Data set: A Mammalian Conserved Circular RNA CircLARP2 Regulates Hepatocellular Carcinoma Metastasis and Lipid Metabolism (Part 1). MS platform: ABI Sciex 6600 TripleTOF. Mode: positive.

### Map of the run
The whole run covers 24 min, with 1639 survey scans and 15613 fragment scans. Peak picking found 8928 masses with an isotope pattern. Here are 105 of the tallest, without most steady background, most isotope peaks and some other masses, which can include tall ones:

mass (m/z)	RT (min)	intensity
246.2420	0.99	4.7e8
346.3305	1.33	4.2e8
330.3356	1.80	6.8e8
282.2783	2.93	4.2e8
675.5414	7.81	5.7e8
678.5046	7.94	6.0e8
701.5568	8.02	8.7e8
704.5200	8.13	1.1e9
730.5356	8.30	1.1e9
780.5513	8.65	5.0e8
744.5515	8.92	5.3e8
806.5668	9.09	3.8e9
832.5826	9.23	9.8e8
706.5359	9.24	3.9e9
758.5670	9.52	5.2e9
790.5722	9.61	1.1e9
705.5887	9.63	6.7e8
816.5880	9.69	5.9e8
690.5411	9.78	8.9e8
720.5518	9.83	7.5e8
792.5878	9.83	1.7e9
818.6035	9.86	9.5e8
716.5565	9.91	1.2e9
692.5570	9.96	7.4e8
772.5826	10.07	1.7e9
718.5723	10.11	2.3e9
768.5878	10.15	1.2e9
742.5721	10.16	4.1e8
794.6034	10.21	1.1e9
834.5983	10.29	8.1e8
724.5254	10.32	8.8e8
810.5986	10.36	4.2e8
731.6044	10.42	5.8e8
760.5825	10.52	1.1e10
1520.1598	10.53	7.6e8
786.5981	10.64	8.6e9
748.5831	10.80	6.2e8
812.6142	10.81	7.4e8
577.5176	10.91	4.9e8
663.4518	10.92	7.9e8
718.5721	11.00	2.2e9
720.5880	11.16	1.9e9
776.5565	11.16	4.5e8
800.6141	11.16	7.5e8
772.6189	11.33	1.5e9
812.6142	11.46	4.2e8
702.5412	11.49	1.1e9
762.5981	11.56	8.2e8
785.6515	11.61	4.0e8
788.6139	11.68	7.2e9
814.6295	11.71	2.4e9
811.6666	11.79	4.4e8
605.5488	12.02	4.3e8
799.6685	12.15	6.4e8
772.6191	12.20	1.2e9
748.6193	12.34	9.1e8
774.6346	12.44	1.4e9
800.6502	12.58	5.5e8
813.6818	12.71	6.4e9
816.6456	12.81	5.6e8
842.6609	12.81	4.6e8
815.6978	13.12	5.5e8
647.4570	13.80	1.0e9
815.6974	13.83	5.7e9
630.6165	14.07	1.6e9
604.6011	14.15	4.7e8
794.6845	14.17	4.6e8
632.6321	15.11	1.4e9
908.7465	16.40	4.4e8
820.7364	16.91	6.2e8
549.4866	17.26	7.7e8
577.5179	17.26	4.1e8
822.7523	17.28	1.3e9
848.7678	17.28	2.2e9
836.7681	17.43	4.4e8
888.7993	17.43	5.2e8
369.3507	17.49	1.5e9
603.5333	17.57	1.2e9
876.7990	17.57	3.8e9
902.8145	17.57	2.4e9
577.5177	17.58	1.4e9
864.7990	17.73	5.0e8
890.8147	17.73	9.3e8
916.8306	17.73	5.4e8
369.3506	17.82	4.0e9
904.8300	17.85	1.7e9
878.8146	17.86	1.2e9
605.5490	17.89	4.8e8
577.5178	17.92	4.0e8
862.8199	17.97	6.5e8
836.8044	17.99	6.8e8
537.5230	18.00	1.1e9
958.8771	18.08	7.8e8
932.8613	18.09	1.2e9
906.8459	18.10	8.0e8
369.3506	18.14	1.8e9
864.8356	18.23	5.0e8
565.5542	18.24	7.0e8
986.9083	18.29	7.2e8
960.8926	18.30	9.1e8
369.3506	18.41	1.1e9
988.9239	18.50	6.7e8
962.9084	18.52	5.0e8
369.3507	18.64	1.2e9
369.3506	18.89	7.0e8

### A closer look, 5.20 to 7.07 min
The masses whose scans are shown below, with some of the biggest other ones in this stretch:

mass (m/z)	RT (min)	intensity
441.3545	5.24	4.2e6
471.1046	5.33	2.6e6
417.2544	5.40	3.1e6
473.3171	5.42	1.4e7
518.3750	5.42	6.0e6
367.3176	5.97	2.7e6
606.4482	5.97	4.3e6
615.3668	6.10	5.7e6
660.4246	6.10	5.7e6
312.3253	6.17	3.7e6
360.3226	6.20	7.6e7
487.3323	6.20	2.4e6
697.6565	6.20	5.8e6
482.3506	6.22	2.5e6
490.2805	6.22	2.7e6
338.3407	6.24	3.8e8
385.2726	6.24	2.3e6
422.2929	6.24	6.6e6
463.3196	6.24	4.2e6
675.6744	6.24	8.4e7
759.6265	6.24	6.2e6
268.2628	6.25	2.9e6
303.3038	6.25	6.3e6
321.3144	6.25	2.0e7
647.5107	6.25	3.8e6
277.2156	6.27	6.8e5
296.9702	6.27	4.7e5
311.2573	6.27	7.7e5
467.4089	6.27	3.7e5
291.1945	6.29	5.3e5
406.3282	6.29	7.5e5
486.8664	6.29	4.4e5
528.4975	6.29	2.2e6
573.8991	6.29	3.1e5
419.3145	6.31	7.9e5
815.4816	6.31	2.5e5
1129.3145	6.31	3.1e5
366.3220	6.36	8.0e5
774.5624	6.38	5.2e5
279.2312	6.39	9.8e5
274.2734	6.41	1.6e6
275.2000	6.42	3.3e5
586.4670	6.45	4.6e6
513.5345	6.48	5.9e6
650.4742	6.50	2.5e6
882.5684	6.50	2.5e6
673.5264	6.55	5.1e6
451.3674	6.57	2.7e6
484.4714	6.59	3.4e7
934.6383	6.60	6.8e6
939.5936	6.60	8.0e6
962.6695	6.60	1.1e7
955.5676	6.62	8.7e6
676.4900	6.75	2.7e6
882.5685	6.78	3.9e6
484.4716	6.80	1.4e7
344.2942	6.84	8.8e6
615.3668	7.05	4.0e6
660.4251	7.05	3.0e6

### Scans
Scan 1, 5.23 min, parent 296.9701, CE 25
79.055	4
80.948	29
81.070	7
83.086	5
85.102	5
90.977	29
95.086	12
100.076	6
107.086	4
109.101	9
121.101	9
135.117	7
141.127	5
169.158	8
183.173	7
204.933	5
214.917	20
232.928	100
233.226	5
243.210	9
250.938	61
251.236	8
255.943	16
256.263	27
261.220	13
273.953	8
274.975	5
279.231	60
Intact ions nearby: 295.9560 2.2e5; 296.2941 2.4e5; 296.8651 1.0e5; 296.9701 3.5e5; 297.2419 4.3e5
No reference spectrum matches. Formula: undetermined. By mass alone: 95.086 C7H11+, 85.102 C6H13+, 83.086 C6H11+, 81.070 C6H9+. The spectrum may be mixed.

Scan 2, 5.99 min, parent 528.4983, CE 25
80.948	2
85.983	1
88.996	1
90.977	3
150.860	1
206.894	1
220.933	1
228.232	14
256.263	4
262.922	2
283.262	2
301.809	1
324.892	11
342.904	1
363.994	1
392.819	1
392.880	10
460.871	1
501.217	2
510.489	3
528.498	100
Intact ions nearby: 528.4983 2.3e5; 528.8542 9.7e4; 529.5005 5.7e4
Ion formula probably C32H66NO4+.

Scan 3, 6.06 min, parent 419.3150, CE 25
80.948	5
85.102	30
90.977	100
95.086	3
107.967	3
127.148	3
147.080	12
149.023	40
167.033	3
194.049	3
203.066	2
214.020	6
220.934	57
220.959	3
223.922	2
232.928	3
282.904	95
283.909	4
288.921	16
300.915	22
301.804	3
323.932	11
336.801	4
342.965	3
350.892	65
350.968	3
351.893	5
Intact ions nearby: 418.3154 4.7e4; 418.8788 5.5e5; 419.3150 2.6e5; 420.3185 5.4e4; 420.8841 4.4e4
The ion is C26H43O4+. Some main peaks are unassigned, so the spectrum may be mixed. The spectrum may be mixed.

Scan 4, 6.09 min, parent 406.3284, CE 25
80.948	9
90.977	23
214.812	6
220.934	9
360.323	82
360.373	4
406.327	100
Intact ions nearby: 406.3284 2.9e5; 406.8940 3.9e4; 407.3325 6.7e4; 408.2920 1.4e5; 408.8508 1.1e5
Ion formula probably C23H45NNaO3+. This ion alone may not settle the call. Estimated probability 0.87.
Peak assignments: 406.327 precursor | 360.323 C22H43NNaO+ (loss of CH2O2)

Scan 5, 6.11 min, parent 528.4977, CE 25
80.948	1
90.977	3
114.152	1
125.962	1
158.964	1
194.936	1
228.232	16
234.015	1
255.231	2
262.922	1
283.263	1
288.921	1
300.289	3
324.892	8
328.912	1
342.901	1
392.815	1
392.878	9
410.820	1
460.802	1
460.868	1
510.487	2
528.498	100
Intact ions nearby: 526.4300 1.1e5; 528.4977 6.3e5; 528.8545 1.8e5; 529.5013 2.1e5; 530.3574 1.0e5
Ion formula probably C32H66NO4+. Estimated probability 0.61.
Peak assignments: 528.498 precursor | 510.487 C32H64NO3+ (loss of H2O) | 300.289 C18H38NO2+ | 283.263 C18H35O2+ | 255.231 C16H31O2+ | 228.232 C14H30NO+

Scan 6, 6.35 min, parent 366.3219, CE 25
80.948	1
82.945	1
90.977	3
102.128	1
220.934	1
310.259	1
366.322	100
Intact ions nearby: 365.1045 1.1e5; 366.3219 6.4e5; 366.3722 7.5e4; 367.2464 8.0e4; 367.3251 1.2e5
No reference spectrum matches. Formula: undetermined. Precursor loses C4H8 to 310.259. By mass alone: 102.128 C6H16N+.

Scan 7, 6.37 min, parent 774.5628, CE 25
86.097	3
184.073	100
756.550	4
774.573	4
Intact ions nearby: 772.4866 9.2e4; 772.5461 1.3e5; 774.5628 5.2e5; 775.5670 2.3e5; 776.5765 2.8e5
Ion C42H81NO9P+, likely [M+H]+ of C42H80NO9P; structure open. Estimated probability 0.81.
Peak assignments: 774.573 precursor | 184.073 C5H15NO4P+

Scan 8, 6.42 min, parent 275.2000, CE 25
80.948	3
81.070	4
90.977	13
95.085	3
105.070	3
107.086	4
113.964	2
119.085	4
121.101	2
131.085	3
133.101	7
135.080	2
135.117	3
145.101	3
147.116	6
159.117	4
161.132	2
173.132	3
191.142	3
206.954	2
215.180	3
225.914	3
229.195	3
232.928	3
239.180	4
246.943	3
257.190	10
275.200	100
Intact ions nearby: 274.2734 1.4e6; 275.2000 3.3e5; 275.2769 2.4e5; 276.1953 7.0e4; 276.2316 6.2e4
The ion is C18H27O2+. Possibly formed in the source. Estimated probability 1.00.
Peak assignments: 275.200 precursor | 257.190 C18H25O+ (loss of H2O) | 239.180 C18H23+ (loss of 2 H2O) | 229.195 C17H25+ (loss of CH2O2) | 215.180 C16H23+ (loss of C2H4O2) | 191.142 C13H19O+ (loss of C5H8O) | 173.132 C13H17+ (loss of C5H10O2) | 161.132 C12H17+ (loss of C6H10O2) | 159.117 C12H15+ (loss of C6H12O2) | 147.116 C11H15+ (loss of C7H12O2) | 145.101 C11H13+ (loss of C7H14O2) | 135.117 C10H15+ (loss of C8H12O2) | 135.080 C9H11O+ (loss of C9H16O) | 133.101 C10H13+ (loss of C8H14O2) | 131.085 C10H11+ (loss of C8H16O2) | 121.101 C9H13+ (loss of C9H14O2) | 119.085 C9H11+ (loss of C9H16O2) | 107.086 C8H11+ (loss of C10H16O2) | 105.070 C8H9+ (loss of C10H18O2) | 95.085 C7H11+ (loss of C11H16O2) | 81.070 C6H9+ (loss of C12H18O2)

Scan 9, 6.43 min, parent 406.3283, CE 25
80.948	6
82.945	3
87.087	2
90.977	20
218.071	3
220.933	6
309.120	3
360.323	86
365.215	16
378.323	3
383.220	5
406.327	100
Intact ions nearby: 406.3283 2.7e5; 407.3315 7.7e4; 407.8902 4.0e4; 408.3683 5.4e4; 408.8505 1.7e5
Ion formula probably C23H45NNaO3+. This ion alone may not settle the call. Estimated probability 0.89.
Peak assignments: 406.327 precursor | 360.323 C22H43NNaO+ (loss of CH2O2)

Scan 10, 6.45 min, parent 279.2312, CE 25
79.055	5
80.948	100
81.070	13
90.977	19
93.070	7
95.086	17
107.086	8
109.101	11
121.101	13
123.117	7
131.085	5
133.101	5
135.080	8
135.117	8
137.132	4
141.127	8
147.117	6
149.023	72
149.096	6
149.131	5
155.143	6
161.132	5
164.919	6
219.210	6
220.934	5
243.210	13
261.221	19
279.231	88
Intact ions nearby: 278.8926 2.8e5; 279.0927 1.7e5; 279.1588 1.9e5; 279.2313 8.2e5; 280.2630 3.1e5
The ion is C18H31O2+.

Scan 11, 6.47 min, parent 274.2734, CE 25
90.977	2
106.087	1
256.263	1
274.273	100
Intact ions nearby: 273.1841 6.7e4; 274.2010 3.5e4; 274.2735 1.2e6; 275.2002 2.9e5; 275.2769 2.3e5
The ion is C16H36NO2+. Estimated probability 1.00.
Peak assignments: 274.273 precursor | 256.263 C16H34NO+ (loss of H2O) | 106.087 C4H12NO2+ (loss of C12H24)

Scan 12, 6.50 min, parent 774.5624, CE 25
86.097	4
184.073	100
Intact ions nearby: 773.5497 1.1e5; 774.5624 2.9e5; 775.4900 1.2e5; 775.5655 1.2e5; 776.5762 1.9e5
Ion C42H81NO9P+, likely [M+H]+ of C42H80NO9P; structure open. Estimated probability 0.85.
Peak assignments: 184.073 C5H15NO4P+

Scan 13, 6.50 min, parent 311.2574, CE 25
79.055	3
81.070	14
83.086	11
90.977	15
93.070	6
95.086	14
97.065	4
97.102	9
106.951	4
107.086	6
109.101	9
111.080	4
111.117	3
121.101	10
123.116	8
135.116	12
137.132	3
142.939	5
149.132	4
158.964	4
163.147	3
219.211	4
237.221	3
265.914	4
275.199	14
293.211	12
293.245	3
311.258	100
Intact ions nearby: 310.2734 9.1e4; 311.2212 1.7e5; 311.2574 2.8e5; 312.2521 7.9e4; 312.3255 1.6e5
The ion is C19H35O3+. Possibly formed in the source. Estimated probability 1.00.
Peak assignments: 311.258 precursor | 237.221 C16H29O+ (loss of C3H6O2) | 219.211 C16H27+ (loss of C3H8O3) | 149.132 C11H17+ (loss of C8H18O3) | 137.132 C10H17+ (loss of C9H18O3) | 135.116 C10H15+ (loss of C9H20O3) | 123.116 C9H15+ (loss of C10H20O3) | 121.101 C9H13+ (loss of C10H22O3) | 111.117 C8H15+ | 111.080 C7H11O+ | 109.101 C8H13+ | 107.086 C8H11+ | 97.102 C7H13+ | 97.065 C6H9O+ | 95.086 C7H11+ | 93.070 C7H9+ | 83.086 C6H11+ | 81.070 C6H9+ | 79.055 C6H7+

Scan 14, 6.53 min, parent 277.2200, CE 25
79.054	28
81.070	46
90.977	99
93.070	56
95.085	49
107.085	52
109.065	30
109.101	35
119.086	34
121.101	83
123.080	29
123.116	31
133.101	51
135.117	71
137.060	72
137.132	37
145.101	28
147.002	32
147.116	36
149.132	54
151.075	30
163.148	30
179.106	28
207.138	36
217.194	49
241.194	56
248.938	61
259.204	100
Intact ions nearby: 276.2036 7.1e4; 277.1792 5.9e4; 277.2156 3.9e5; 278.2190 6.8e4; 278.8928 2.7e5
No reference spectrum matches. Formula: undetermined.

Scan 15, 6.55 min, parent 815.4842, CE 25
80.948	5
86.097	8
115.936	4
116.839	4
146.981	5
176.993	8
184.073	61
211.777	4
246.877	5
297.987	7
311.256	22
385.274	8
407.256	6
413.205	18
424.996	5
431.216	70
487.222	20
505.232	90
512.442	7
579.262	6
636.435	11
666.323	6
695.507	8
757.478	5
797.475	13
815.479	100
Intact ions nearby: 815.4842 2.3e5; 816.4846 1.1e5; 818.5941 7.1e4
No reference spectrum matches. Formula: undetermined. Precursor loses H2O to 797.475. By mass alone: 86.097 C5H12N+.

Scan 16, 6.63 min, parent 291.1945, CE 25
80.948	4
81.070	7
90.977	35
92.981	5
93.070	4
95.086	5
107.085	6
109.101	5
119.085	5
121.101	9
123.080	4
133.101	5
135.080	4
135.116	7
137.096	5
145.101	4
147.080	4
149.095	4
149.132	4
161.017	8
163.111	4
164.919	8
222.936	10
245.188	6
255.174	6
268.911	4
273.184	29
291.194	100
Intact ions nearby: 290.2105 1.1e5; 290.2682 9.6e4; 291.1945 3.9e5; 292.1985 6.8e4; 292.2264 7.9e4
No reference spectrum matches. Formula: undetermined. Precursor loses H2O to 273.184, 2 H2O to 255.174. By mass alone: 149.132 C11H17+, 147.080 C10H11O+, 145.101 C11H13+, 133.101 C10H13+, 123.080 C8H11O+, 119.085 C9H11+, 109.101 C8H13+, 107.085 C8H11+, 95.086 C7H11+, 93.070 C7H9+, 81.070 C6H9+.

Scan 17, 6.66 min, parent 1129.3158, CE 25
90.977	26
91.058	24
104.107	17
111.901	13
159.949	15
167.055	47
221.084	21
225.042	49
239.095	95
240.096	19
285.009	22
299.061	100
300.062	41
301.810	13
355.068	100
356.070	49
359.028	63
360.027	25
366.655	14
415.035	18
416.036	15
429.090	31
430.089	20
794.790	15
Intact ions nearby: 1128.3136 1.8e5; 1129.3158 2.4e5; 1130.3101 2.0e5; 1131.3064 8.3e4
Reads as siloxane background ion. Estimated probability 0.95.

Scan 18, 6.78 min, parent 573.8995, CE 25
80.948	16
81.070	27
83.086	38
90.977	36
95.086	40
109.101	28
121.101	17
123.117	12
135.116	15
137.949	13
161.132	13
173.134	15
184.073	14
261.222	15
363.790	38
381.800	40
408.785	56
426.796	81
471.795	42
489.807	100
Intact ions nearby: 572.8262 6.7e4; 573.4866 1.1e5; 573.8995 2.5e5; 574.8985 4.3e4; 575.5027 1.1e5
Reads as inorganic or metal-containing ion. Estimated probability 0.80.

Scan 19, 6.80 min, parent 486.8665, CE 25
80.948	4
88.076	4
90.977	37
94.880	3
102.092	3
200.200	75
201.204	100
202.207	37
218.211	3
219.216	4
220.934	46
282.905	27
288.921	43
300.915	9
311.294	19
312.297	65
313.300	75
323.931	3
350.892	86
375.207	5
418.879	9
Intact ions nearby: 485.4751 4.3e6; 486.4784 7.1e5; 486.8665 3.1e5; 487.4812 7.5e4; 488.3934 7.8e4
Reads as inorganic or metal-containing ion. This scan alone may not settle the call. Estimated probability 0.78. The spectrum may be mixed.

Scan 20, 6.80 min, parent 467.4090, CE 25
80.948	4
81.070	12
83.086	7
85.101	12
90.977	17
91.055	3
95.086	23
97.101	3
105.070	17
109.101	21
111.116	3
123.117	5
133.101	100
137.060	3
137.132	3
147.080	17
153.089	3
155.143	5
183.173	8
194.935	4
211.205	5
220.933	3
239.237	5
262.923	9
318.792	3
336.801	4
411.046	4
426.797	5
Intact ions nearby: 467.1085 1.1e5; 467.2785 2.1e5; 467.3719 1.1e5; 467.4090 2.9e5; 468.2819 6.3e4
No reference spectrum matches. Candidate ion formulas, none certain: C29H55O4+, score 0.79. If right, neutral C29H54O4, [M+H]+. Assuming C29H55O4+: assigned ions: 239.237 C16H31O+, 211.205 C14H27O+, 155.143 C10H19O+, 147.080 C10H11O+, 133.101 C10H13+, 123.117 C9H15+, 109.101 C8H13+, 105.070 C8H9+, 95.086 C7H11+, 85.101 C6H13+, 83.086 C6H11+, 81.070 C6H9+. The spectrum may be mixed.

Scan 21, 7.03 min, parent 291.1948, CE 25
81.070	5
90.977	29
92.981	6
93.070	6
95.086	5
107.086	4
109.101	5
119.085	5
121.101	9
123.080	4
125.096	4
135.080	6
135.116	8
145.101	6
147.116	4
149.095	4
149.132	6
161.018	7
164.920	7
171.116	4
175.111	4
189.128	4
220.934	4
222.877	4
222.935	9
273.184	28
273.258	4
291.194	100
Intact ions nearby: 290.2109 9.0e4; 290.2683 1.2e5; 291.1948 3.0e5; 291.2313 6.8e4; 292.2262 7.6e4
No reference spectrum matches. Formula: undetermined. Precursor loses H2O to 273.184. By mass alone: 145.101 C11H13+, 135.080 C9H11O+, 125.096 C8H13O+, 119.085 C9H11+, 109.101 C8H13+, 107.086 C8H11+, 95.086 C7H11+, 93.070 C7H9+, 81.070 C6H9+.

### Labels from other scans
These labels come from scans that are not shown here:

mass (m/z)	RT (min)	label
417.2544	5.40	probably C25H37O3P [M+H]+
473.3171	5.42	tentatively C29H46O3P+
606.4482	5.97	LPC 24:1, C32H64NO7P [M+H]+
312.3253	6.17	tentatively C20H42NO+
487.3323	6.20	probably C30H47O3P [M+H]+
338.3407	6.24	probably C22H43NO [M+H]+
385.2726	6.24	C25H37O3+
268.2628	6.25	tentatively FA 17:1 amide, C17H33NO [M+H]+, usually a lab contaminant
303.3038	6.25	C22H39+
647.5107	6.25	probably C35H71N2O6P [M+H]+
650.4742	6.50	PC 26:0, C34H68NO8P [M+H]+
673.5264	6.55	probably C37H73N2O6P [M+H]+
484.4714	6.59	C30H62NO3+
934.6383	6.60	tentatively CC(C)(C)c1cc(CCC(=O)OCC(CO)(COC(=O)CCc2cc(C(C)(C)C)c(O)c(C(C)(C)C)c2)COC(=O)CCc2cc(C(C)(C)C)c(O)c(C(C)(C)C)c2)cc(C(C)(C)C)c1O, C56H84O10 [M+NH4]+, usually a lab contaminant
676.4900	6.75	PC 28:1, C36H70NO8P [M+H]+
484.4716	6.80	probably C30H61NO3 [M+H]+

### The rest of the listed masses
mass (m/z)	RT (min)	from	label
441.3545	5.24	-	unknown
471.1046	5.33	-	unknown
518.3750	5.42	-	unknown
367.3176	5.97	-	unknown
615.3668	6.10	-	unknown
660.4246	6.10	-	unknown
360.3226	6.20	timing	probably [M+Na]+ of the molecule that gives 338.3407 (C22H43NO)
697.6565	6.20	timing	probably [2M+Na]+ of the molecule that gives 338.3407 (C22H43NO)
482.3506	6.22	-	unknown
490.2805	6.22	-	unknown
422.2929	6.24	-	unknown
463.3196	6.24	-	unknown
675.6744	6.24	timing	probably [2M+H]+ of the molecule that gives 338.3407 (C22H43NO)
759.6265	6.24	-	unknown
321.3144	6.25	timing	probably [M+H-NH3]+ of the molecule that gives 338.3407 (C22H43NO)
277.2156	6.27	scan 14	unknown
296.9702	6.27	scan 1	unknown
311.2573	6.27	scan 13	C19H35O3+
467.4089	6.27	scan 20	unknown
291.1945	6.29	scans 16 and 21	unknown
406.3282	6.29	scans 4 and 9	tentatively C23H45NNaO3+
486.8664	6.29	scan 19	probably an inorganic or metal-containing ion
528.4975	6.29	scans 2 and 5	tentatively C32H66NO4+
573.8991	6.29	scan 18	probably an inorganic or metal-containing ion
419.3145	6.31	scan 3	probably C26H43O4+ (the spectrum may be mixed)
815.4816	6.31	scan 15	unknown
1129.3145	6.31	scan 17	probably a siloxane background ion
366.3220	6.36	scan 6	unknown
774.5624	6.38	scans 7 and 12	probably C42H80NO9P [M+H]+
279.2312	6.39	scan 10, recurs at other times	probably C18H31O2+ (perhaps background, or a peak's tail)
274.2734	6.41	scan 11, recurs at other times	C16H36NO2+ (perhaps background, or a peak's tail)
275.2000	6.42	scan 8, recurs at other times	C18H27O2+ (perhaps background, or a peak's tail)
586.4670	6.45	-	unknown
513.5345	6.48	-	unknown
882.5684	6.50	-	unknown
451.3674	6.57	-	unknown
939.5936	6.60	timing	probably [M+Na]+ of the molecule that gives 934.6383 (C56H84O10), usually a lab contaminant
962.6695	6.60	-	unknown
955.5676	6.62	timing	probably [M+K]+ of the molecule that gives 934.6383 (C56H84O10), usually a lab contaminant
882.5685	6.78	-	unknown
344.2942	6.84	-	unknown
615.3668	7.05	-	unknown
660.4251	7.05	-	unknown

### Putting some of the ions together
- At 6.24 min, 5 masses probably come from one molecule, C22H43NO: 338.3407 [M+H]+, 360.3226 [M+Na]+, 675.6744 [2M+H]+, 697.6565 [2M+Na]+ and 321.3144 [M+H-NH3]+.
- At 6.60 min, 3 masses probably come from one molecule, tentatively CC(C)(C)c1cc(CCC(=O)OCC(CO)(COC(=O)CCc2cc(C(C)(C)C)c(O)c(C(C)(C)C)c2)COC(=O)CCc2cc(C(C)(C)C)c(O)c(C(C)(C)C)c2)cc(C(C)(C)C)c1O (C56H84O10), usually a lab contaminant: 934.6383 [M+NH4]+, 939.5936 [M+Na]+ and 955.5676 [M+K]+.